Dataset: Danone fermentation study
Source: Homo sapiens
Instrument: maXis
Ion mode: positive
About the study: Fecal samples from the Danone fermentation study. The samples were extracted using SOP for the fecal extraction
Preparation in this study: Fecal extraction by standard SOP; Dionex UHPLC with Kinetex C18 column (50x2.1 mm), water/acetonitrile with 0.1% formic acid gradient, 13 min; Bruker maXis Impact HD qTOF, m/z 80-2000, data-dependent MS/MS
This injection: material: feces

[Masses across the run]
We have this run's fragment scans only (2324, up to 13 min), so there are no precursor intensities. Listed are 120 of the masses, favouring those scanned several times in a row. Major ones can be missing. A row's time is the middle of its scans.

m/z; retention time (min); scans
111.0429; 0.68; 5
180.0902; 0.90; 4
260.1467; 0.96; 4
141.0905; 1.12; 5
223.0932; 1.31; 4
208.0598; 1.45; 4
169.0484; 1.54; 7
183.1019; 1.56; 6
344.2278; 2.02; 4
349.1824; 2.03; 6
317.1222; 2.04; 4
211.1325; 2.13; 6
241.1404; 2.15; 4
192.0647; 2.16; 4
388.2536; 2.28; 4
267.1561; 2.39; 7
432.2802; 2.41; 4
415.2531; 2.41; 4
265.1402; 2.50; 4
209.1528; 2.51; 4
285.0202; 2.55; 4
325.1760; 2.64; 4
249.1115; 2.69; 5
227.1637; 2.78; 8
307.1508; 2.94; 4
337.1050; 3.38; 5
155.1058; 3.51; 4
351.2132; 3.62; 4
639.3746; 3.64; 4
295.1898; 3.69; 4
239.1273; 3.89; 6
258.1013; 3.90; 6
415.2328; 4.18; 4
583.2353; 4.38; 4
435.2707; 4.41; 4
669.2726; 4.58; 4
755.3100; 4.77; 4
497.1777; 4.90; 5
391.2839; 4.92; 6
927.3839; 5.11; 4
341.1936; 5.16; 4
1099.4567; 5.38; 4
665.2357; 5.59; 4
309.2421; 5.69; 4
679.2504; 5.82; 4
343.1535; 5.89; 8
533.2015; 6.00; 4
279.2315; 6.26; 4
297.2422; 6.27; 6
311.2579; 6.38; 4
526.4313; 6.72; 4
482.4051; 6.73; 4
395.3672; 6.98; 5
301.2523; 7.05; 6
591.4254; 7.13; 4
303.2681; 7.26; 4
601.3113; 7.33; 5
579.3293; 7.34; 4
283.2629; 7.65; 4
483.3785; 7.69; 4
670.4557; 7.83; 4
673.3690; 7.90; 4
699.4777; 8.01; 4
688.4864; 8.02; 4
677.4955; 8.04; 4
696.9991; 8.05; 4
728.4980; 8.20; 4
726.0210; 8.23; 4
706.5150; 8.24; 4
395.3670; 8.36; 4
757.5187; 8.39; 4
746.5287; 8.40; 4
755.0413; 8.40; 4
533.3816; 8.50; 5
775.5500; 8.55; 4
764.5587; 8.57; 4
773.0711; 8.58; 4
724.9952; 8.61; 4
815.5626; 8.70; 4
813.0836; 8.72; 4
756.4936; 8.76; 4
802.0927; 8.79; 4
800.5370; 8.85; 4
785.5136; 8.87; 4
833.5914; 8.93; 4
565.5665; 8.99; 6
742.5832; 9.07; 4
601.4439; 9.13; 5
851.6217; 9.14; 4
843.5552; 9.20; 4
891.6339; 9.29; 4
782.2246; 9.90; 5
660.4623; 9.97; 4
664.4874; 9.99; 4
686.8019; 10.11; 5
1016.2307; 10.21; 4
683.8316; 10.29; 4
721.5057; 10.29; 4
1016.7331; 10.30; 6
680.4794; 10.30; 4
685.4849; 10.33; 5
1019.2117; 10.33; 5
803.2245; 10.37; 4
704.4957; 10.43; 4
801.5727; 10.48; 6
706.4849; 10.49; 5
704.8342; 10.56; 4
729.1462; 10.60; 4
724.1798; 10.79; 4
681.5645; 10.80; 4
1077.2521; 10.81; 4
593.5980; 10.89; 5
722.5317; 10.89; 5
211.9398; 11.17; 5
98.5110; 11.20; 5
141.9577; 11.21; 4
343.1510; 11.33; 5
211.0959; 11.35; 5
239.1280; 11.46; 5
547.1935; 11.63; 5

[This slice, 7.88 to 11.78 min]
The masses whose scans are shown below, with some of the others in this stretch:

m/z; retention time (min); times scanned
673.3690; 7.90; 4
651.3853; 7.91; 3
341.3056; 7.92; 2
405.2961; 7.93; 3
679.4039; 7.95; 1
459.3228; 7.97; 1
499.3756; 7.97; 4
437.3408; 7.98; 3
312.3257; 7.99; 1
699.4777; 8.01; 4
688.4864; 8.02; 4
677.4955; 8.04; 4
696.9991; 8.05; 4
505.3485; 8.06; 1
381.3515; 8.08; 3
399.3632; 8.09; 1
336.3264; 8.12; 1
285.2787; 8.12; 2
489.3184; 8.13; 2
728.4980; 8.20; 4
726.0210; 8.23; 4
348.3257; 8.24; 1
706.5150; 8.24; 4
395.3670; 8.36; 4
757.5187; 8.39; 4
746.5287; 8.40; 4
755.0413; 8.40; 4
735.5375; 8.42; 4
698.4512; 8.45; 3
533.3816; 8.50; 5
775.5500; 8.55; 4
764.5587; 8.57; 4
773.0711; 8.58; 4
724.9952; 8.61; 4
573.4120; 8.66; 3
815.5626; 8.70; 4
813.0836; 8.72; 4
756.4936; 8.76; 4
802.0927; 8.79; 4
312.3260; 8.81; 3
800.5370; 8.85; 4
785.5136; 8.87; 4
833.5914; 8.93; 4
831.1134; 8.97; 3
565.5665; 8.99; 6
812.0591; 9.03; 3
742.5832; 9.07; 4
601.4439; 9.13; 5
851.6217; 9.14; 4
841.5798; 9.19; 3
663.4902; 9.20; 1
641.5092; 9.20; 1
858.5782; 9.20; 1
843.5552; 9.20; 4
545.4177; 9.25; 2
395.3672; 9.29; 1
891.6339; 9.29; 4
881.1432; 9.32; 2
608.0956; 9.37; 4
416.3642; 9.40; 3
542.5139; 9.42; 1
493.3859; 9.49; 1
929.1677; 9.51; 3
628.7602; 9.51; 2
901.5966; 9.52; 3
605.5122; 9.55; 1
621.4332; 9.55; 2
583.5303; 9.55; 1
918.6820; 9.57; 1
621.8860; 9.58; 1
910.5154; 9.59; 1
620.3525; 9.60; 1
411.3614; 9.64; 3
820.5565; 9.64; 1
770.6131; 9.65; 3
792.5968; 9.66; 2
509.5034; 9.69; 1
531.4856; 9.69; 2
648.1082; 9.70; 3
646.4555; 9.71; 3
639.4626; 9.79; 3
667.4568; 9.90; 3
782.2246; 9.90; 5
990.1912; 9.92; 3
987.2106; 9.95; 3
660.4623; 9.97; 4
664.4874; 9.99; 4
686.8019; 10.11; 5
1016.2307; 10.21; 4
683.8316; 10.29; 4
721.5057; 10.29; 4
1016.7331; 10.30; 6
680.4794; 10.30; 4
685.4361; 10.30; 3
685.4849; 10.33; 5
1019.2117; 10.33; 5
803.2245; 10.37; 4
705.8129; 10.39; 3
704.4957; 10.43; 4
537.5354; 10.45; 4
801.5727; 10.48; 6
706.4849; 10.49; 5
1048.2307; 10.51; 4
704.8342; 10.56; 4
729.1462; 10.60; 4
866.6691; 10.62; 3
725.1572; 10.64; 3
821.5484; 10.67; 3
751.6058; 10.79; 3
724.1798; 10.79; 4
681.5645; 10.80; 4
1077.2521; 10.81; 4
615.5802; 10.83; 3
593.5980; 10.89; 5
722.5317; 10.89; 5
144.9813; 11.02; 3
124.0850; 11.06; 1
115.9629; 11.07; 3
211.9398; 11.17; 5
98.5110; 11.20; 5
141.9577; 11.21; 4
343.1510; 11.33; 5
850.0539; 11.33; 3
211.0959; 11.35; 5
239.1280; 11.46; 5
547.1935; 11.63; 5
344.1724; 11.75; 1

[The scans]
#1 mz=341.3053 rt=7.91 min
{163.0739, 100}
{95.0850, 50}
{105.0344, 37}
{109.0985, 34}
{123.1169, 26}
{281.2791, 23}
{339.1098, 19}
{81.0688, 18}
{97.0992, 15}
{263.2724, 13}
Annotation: Ion formula probably C21H41O3+.

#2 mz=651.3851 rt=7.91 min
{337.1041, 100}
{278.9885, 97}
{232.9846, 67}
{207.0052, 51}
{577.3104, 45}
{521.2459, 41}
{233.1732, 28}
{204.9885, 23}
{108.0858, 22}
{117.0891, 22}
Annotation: Ion formula probably C39H55O8+. A better scan would help confirm this. Some main peaks are unassigned, so the spectrum may be mixed.

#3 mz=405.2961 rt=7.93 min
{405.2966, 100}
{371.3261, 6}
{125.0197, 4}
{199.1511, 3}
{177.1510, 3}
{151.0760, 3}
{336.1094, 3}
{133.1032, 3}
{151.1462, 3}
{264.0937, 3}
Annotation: The ion is C23H42NaO4+. This ion alone may not settle the call.

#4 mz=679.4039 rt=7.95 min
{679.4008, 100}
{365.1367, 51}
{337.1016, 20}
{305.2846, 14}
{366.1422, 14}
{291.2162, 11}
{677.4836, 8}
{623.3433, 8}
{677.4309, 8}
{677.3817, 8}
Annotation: Ion formula probably C37H59O11+. A better scan would help confirm this.
Peak formulas, by exact mass:
- 679.4008 C37H59O11+ precursor
- 623.3433 C33H51O11+ (C4H8 lost)
- 365.1367 C22H21O5+
- 305.2846 C21H37O+
- 291.2162 C15H31O5+

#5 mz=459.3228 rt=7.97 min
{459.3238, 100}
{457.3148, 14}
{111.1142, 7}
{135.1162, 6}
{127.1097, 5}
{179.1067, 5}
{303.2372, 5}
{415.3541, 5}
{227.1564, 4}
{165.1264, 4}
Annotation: Ion formula probably C30H44NaO2+. This ion alone may not settle the call.

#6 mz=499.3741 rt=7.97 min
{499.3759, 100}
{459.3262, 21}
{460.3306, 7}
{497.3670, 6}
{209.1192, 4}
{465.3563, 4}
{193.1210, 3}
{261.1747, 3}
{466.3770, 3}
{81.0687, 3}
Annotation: Ion formula probably C30H52NaO4+. A better scan would help confirm this.

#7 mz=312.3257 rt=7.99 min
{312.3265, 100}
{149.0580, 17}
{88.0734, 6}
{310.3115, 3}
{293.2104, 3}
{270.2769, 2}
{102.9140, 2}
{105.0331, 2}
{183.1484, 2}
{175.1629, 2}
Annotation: Ion formula probably C20H42NO+.

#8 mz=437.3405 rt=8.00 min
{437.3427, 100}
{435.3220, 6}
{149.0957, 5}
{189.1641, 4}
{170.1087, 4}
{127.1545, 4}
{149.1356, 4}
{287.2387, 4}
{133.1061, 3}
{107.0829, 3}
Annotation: Ion formula probably C30H45O2+. A better scan would help confirm this.

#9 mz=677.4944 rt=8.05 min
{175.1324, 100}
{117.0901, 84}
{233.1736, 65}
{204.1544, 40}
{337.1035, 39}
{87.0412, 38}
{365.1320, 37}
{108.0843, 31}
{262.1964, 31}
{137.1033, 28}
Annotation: Ion formula probably C40H69O8+. A better scan would help confirm this.

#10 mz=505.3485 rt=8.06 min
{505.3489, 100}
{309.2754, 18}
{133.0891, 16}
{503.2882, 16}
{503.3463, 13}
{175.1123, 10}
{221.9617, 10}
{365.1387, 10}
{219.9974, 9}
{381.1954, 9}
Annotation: Ion formula probably C28H50NaO6+. A better scan would help confirm this.

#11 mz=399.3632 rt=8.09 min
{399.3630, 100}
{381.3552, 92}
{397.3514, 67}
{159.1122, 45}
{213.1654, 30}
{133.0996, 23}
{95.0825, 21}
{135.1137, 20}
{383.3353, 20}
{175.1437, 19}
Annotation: The ion is C28H47O+. A better scan would help confirm this. Some main peaks are unassigned, so the spectrum may be mixed.

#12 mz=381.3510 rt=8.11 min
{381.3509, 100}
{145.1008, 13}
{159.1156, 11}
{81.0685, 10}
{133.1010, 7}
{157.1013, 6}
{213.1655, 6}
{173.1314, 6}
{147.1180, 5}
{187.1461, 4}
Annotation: Ion formula probably C28H45+. A better scan would help confirm this.

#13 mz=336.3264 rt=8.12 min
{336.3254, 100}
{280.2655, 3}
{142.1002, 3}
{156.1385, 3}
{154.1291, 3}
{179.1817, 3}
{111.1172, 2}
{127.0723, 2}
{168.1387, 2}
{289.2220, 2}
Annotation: Ion formula probably C22H42NO+. A better scan would help confirm this.

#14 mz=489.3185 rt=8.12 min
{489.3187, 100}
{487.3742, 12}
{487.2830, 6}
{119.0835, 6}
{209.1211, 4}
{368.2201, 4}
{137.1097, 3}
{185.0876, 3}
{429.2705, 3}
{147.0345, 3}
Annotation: Ion formula probably C27H46NaO6+.

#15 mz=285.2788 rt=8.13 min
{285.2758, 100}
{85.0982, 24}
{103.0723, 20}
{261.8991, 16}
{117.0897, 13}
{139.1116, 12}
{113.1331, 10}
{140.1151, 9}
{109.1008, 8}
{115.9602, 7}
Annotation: Fragments with one fitting formula: 113.1331 C8H17+. Formula: undetermined. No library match.

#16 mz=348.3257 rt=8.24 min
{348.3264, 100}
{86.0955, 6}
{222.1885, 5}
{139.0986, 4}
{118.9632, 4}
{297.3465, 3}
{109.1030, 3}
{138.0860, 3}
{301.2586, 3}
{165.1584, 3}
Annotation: Ion formula probably C23H42NO+.

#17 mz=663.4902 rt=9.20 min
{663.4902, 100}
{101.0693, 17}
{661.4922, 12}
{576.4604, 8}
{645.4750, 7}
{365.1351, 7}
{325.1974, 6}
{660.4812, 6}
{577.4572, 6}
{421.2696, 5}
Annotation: Ion formula probably C36H68N2NaO7+. A better scan would help confirm this.

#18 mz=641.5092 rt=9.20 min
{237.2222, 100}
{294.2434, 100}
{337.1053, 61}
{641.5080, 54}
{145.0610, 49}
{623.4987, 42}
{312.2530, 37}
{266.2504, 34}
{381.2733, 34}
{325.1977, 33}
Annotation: Ion C36H69N2O7+, likely [M+H]+ of C36H68N2O7; structure open.
Peak formulas, by exact mass:
- 641.5080 C36H69N2O7+ precursor
- 623.4987 C36H67N2O6+ (H2O lost)
- 381.2733 C21H37N2O4+
- 325.1977 C13H29N2O7+
- 312.2530 C18H34NO3+
- 294.2434 C18H32NO2+
- 237.2222 C16H29O+
- 145.0610 C5H9N2O3+
Possible structures for C36H68N2O7 [M+H]+ (probability):
- Topostin D (D640), CCCCCCCCCCCCCC(CC(=O)NCC(=O)NC(CO)C(=O)O)OC(=O)CCCCCCCCCCCC(C)C: 14%
- CC(C)CCCCCCCCCCCC(=O)OC(CCCCCCCCCCC(C)C)CC(=O)NCC(=O)NC(CO)C(=O)O: 14%
- NAGlySer 15:0/16:0, CCCCCCCCCCCCCCC(=O)OC(CCCCCCCC)CCCCCCC(=O)NCC(=O)NC(CO)C(=O)O: 4%
- something else: 68%

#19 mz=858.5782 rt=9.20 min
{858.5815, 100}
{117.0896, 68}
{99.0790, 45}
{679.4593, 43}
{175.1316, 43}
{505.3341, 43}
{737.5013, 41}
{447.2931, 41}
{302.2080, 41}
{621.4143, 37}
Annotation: Formula: undetermined. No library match.

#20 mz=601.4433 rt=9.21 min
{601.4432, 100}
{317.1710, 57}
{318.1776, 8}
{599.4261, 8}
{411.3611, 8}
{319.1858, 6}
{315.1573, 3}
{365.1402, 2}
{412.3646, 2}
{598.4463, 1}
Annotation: Ion formula probably C37H61O6+. A better scan would help confirm this.

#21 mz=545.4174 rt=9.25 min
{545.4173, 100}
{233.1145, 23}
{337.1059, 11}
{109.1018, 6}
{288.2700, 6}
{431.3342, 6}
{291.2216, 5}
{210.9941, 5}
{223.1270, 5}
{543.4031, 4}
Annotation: Ion formula probably C34H57O5+. A better scan would help confirm this.

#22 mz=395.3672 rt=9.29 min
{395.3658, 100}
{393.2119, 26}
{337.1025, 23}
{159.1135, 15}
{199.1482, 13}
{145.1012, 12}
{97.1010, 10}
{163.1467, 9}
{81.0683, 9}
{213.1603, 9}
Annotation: Ion formula probably C29H47+. A better scan would help confirm this.

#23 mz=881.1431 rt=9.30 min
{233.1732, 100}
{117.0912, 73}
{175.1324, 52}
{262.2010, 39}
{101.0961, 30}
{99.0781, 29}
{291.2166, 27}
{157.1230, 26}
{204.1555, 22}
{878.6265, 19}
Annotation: Fragments with one fitting formula: 157.1230 C9H17O2+, 117.0912 C6H13O2+, 101.0961 C6H13O+. Formula: undetermined. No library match.

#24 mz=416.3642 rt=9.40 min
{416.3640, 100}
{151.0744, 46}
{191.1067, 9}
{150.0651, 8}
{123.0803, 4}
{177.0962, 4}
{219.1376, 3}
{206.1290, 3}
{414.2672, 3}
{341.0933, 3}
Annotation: Tentative formulas, best first: C26H46N3O+ 0.09; C24H51NO2P+ 0.08. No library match.

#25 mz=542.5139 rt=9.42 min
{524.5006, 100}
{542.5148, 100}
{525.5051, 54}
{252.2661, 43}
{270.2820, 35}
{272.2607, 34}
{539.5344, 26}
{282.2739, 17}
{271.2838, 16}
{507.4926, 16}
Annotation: Probably Cer 33:0;O3, C33H67NO4, as [M+H]+.

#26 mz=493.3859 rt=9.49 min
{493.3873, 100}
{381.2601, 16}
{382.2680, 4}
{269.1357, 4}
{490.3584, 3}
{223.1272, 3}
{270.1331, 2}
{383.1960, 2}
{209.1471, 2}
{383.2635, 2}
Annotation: Ion C28H54NaO5+, likely [M+Na]+ of C28H54O5; structure open. A better scan would help confirm this.
Peak formulas, by exact mass:
- 493.3873 C28H54NaO5+ precursor
- 381.2601 C20H38NaO5+
- 269.1357 C12H22NaO5+
Possible structures for C28H54O5 [M+Na]+ (probability):
- 2-ethylhexyl 6-[6-(2-ethylhexoxy)-6-oxohexoxy]hexanoate, CCCCC(CC)COC(=O)CCCCCOCCCCCC(=O)OCC(CC)CCCC: 17%
- something else: 83%

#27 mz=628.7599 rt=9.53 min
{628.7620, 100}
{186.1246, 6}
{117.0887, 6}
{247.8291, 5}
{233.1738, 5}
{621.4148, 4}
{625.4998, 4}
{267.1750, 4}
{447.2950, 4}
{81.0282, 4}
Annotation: Reads as inorganic or metal-containing ion. A better scan would help confirm this.

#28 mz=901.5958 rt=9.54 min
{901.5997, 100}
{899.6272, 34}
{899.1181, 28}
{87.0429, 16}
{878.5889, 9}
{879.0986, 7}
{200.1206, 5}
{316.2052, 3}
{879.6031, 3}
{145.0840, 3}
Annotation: Formula: undetermined. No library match.

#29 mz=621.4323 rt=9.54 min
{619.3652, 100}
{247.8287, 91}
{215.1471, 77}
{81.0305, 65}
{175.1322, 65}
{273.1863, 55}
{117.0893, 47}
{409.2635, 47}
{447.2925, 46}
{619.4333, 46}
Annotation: Formula: undetermined. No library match.

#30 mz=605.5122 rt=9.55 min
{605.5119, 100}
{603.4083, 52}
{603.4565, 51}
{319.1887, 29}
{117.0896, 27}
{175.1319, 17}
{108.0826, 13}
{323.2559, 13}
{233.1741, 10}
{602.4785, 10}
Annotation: The ion is C36H70NaO5+. This ion alone may not settle the call.

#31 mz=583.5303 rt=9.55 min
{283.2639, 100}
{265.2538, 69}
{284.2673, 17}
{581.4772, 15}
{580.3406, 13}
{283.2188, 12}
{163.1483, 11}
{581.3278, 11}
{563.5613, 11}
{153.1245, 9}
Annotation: Ion formula probably C36H71O5+.
Peak formulas, by exact mass:
- 283.2639 C18H35O2+
- 265.2538 C18H33O+
- 163.1483 C12H19+
Possible structures for C36H70O5 [M+H]+ (probability):
- 12-(7-hydroxyoctadecanoyloxy)octadecanoic acid, CCCCCCCCCCCC(O)CCCCCC(=O)OC(CCCCCC)CCCCCCCCCCC(=O)O: 10%
- 12-(12-hydroxyoctadecanoyloxy)octadecanoic acid, CCCCCCC(O)CCCCCCCCCCC(=O)OC(CCCCCC)CCCCCCCCCCC(=O)O: 7%
- something else: 83%

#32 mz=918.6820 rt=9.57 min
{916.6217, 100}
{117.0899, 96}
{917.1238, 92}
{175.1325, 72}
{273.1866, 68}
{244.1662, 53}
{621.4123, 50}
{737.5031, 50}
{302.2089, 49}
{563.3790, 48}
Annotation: Formula: undetermined. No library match.

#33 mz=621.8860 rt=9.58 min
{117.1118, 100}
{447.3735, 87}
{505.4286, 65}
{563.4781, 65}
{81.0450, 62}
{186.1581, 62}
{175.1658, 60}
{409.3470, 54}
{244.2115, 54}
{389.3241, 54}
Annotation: Fragments with one fitting formula: 81.0450 C4H5N2+. Formula: undetermined. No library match.

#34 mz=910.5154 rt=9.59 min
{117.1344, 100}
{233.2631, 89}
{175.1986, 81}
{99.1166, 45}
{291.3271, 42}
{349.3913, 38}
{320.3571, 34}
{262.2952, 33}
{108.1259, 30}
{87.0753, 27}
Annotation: Fragments with one fitting formula: 99.1166 C7H15+. Formula: undetermined. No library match.

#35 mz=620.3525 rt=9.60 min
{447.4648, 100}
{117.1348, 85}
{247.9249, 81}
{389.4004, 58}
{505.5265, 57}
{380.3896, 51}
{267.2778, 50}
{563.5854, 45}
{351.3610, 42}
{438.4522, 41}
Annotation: Formula: undetermined. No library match.

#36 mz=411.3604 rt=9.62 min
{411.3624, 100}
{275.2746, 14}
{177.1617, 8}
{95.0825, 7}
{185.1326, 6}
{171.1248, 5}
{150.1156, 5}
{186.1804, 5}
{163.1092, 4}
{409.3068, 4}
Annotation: Ion formula probably C29H47O+. A better scan would help confirm this.

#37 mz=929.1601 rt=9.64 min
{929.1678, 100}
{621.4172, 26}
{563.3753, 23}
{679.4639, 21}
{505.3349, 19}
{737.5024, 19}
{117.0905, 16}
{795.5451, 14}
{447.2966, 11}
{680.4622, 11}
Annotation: Formula: undetermined. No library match.

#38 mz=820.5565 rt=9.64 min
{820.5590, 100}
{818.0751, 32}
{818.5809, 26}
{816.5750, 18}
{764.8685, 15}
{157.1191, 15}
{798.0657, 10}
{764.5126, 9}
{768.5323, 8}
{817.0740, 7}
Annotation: Formula: undetermined. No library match.

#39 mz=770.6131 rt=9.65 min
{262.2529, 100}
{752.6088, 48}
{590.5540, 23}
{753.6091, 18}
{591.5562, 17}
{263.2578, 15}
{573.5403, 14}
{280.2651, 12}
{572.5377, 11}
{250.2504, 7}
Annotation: Lipid HexCer 38:2;O3 (C44H83NO9, [M+H]+); chains and positions are not fixed.
Peak formulas, by exact mass:
- 753.6091 C44H83NO8+•
- 573.5403 C42H69+
- 572.5377 C38H70NO2+
- 262.2529 C18H32N+

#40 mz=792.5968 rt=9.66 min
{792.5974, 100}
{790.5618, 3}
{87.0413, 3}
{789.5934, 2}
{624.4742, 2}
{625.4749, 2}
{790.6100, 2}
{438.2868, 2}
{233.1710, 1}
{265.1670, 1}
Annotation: Appears at about the same time as scan 39, and together they fit one molecule, C44H83NO9, as [M+H]+ there and [M+Na]+ here. That would make the ion C44H83NNaO9+.

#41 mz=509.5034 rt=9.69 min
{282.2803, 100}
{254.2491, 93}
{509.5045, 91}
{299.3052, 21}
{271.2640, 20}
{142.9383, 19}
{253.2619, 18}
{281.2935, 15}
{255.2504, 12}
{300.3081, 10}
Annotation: The ion is C32H65N2O2+. A better scan would help confirm this.

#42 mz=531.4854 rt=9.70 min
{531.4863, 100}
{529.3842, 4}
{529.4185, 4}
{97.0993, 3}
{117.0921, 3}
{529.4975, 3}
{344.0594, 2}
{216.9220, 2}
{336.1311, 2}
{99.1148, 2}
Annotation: Ion formula probably C32H64N2NaO2+. This ion alone may not settle the call.

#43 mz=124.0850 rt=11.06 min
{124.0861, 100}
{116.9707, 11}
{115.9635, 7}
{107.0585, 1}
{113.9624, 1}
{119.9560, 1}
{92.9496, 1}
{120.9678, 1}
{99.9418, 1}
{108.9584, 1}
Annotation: Losses from the precursor: NH3 to 107.0585. Formula: undetermined. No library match.

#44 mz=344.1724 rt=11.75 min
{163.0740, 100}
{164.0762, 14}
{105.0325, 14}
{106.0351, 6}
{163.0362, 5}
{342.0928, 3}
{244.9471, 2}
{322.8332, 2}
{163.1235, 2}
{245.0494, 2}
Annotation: Ion formula probably C16H26NO7+. A better scan would help confirm this.

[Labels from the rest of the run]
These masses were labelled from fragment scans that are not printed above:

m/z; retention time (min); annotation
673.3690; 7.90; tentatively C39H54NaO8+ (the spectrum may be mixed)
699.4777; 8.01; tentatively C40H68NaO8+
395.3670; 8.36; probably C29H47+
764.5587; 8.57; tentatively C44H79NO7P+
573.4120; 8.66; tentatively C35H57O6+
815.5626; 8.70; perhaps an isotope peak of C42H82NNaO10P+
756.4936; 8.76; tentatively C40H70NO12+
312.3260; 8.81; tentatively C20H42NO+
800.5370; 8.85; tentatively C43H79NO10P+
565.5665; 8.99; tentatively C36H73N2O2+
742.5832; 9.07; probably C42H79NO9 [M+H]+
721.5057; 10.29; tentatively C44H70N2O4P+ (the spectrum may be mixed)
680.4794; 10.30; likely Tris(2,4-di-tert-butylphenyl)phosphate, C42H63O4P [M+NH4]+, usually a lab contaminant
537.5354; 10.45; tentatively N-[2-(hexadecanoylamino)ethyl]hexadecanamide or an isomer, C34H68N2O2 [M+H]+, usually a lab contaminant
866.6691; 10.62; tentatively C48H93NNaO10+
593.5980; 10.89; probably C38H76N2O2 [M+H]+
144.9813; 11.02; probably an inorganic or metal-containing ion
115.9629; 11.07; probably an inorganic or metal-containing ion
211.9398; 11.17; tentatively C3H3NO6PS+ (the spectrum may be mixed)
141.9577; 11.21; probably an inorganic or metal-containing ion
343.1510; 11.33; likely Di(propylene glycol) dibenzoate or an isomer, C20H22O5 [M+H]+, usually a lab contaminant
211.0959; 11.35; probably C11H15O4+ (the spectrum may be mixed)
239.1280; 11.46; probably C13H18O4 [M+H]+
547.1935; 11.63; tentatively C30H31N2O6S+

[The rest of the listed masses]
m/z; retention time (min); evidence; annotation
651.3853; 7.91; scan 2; tentatively C39H55O8+ (the spectrum may be mixed)
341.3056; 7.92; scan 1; tentatively C21H41O3+
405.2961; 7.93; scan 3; probably C23H42NaO4+
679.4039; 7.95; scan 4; tentatively C37H59O11+
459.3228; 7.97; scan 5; tentatively C30H44NaO2+
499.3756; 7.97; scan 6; tentatively C30H52NaO4+
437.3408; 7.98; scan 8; tentatively C30H45O2+
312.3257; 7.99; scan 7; tentatively C20H42NO+
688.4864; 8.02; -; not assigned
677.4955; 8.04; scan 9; tentatively C40H69O8+
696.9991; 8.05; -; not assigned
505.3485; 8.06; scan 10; tentatively C28H50NaO6+
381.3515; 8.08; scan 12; tentatively C28H45+
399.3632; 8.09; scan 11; probably C28H47O+ (the spectrum may be mixed)
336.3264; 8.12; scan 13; tentatively C22H42NO+
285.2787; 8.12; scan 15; not assigned
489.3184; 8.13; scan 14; tentatively C27H46NaO6+
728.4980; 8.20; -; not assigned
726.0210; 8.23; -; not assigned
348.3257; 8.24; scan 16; tentatively C23H42NO+
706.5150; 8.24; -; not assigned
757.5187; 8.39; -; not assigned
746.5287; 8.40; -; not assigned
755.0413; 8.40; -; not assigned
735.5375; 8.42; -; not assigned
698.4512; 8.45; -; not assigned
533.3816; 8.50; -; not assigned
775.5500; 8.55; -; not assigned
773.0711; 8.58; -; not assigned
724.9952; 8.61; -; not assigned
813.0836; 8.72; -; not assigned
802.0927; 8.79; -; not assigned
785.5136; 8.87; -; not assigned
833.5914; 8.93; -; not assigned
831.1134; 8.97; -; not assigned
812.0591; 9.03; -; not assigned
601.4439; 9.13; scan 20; tentatively C37H61O6+
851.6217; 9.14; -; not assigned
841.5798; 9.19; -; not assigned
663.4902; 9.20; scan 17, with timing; probably [M+Na]+ of the molecule that gives 641.5092 (C36H68N2O7)
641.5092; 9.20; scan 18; probably C36H68N2O7 [M+H]+
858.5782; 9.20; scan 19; not assigned
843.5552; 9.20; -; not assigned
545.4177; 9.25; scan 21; tentatively C34H57O5+
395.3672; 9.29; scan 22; tentatively C29H47+
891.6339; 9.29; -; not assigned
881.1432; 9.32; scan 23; not assigned
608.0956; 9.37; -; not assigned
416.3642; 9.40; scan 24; not assigned
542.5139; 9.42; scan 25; likely Cer 33:0;O3, C33H67NO4 [M+H]+
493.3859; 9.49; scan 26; probably C28H54O5 [M+Na]+
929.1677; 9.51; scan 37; not assigned
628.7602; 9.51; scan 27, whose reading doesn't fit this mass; not assigned
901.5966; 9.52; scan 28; not assigned
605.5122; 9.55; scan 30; probably C36H70NaO5+
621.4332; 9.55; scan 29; not assigned
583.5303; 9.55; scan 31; tentatively C36H71O5+
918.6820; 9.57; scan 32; not assigned
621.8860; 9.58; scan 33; not assigned
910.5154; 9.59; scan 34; not assigned
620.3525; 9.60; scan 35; not assigned
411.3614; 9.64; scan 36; tentatively C29H47O+
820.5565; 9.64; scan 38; not assigned
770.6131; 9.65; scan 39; HexCer 38:2;O3, C44H83NO9 [M+H]+
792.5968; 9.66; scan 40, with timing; probably [M+Na]+ of the molecule that gives 770.6131 (HexCer 38:2;O3)
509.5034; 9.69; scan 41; probably C32H65N2O2+
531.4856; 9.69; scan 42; tentatively C32H64N2NaO2+
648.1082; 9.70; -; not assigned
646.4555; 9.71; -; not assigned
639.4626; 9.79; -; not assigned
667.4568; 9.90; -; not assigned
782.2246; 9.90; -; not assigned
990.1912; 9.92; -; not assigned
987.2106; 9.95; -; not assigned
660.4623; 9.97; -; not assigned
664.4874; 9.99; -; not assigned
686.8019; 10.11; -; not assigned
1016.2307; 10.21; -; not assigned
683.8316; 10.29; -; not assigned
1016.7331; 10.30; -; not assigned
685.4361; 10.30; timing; probably [M+Na]+ of the molecule that gives 680.4794 (likely Tris(2,4-di-tert-butylphenyl)phosphate), usually a lab contaminant
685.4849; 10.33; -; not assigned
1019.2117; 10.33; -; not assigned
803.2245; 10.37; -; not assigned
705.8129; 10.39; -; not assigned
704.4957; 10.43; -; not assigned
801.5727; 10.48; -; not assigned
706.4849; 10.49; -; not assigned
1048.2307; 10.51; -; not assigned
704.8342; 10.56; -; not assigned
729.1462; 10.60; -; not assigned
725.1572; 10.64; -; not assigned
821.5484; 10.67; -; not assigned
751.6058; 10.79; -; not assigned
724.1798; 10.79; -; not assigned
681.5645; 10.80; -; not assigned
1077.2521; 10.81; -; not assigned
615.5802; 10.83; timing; probably [M+Na]+ of the molecule that gives 593.5980 (C38H76N2O2)
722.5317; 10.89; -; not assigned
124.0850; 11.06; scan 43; not assigned
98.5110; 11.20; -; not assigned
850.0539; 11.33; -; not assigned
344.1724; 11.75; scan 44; tentatively C16H26NO7+

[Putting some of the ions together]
- At 9.20 min, 2 masses probably come from one molecule, C36H68N2O7: 641.5092 [M+H]+ and 663.4902 [M+Na]+.
- At 9.65 min, 2 masses probably come from one molecule, HexCer 38:2;O3 (C44H83NO9): 770.6131 [M+H]+ and 792.5968 [M+Na]+.
- At 10.30 min, 2 masses probably come from one molecule, likely Tris(2,4-di-tert-butylphenyl)phosphate (C42H63O4P), usually a lab contaminant: 680.4794 [M+NH4]+ and 685.4361 [M+Na]+.
- At 10.89 min, 2 masses probably come from one molecule, C38H76N2O2: 593.5980 [M+H]+ and 615.5802 [M+Na]+.